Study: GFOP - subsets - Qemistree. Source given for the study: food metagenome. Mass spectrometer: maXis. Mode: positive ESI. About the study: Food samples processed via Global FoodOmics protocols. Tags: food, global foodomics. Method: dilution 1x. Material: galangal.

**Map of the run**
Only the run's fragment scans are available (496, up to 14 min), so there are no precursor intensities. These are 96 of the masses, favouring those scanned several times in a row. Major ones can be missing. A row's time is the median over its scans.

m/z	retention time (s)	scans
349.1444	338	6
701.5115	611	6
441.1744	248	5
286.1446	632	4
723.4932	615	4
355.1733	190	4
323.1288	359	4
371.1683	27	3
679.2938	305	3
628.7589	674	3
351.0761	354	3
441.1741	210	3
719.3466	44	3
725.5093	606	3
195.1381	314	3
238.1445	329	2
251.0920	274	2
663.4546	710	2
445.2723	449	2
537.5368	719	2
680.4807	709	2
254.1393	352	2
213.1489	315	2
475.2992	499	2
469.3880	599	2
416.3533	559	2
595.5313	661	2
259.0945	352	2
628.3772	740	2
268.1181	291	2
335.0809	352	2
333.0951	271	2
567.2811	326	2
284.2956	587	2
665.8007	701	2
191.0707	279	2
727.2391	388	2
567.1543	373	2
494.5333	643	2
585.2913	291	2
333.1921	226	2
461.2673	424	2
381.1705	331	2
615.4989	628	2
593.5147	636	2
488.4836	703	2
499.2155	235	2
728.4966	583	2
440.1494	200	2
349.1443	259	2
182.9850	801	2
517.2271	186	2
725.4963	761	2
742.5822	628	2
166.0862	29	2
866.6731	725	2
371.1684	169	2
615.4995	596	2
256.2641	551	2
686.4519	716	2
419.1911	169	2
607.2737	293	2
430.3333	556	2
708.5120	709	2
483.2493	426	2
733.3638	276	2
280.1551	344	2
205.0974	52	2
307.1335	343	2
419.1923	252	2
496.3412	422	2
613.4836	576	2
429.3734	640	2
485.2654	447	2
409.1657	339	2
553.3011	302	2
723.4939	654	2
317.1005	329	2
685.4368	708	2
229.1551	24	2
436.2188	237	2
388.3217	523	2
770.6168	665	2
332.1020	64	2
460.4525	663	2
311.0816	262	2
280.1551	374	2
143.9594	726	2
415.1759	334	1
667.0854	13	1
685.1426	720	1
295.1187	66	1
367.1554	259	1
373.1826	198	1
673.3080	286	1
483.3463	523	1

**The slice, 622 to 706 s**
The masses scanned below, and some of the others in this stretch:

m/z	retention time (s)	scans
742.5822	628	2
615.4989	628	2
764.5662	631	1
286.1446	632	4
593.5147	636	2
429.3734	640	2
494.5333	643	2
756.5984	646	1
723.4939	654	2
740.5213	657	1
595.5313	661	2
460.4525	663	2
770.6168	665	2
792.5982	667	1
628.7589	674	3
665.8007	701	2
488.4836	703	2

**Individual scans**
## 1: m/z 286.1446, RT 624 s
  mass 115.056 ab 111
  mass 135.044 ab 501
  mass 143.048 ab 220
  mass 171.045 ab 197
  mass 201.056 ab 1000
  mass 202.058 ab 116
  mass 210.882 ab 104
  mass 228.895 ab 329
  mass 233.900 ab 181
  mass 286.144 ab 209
Ion formula C17H20NO3+; adduct and structure open.

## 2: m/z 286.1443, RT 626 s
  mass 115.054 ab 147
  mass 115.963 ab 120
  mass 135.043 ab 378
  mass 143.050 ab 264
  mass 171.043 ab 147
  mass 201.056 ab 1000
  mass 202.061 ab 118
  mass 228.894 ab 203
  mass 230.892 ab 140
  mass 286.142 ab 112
Ion formula C17H20NO3+; adduct and structure open.

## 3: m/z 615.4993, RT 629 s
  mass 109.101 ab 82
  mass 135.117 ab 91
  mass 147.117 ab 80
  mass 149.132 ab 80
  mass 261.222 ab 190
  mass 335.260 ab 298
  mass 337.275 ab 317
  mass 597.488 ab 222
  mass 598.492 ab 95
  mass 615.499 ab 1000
Ion formula C39H67O5+; adduct and structure open. Class: Glycerolipids.
Assigned peaks: 109.101 C8H13+ | 135.117 C10H15+ | 147.117 C11H15+ | 149.132 C11H17+ | 261.222 C18H29O+ | 597.488 C39H65O4+ | 615.499 C39H67O5+ (precursor)

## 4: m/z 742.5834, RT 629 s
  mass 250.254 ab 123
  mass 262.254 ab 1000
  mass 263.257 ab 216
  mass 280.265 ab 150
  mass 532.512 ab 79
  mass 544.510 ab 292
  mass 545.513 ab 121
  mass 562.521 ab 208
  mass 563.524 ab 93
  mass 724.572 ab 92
Ion formula C42H80NO9+; adduct and structure open.

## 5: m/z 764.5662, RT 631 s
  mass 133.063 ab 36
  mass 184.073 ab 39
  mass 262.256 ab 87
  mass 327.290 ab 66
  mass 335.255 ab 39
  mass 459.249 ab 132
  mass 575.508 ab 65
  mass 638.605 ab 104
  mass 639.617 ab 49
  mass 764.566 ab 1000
Best ion formula, uncertain: C42H79NNaO9+. This ion alone may not settle the call.

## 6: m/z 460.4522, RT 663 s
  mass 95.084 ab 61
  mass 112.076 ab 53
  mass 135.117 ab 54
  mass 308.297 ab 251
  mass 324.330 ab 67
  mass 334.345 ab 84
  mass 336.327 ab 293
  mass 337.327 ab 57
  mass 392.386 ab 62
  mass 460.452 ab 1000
Best ion formula, uncertain: C31H58NO+.

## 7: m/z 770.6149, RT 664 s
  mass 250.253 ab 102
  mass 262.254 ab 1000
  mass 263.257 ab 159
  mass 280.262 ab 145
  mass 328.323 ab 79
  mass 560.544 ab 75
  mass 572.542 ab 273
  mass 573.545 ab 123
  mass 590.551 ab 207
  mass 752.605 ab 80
Ion formula C44H84NO9+; adduct and structure open.

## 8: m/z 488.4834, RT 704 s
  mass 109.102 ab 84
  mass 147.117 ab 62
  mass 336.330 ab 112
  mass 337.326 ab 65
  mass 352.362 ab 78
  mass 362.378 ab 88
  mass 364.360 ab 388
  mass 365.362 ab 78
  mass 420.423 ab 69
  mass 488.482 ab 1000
Best ion formula, uncertain: C33H62NO+. A better scan would help confirm this.

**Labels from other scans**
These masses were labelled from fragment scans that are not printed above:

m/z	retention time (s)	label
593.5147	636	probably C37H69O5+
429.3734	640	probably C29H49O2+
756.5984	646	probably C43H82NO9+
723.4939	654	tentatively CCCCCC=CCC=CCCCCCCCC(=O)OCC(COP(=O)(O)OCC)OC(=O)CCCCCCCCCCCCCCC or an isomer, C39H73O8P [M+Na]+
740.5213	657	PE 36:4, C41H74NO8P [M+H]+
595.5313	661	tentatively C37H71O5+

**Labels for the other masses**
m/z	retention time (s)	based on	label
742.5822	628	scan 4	probably C42H80NO9+
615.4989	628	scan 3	C39H67O5+
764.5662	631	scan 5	tentatively C42H79NNaO9+
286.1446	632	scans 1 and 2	probably C17H20NO3+
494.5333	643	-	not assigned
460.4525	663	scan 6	tentatively C31H58NO+
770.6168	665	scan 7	probably C44H84NO9+
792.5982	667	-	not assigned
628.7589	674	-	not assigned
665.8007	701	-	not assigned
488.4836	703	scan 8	tentatively C33H62NO+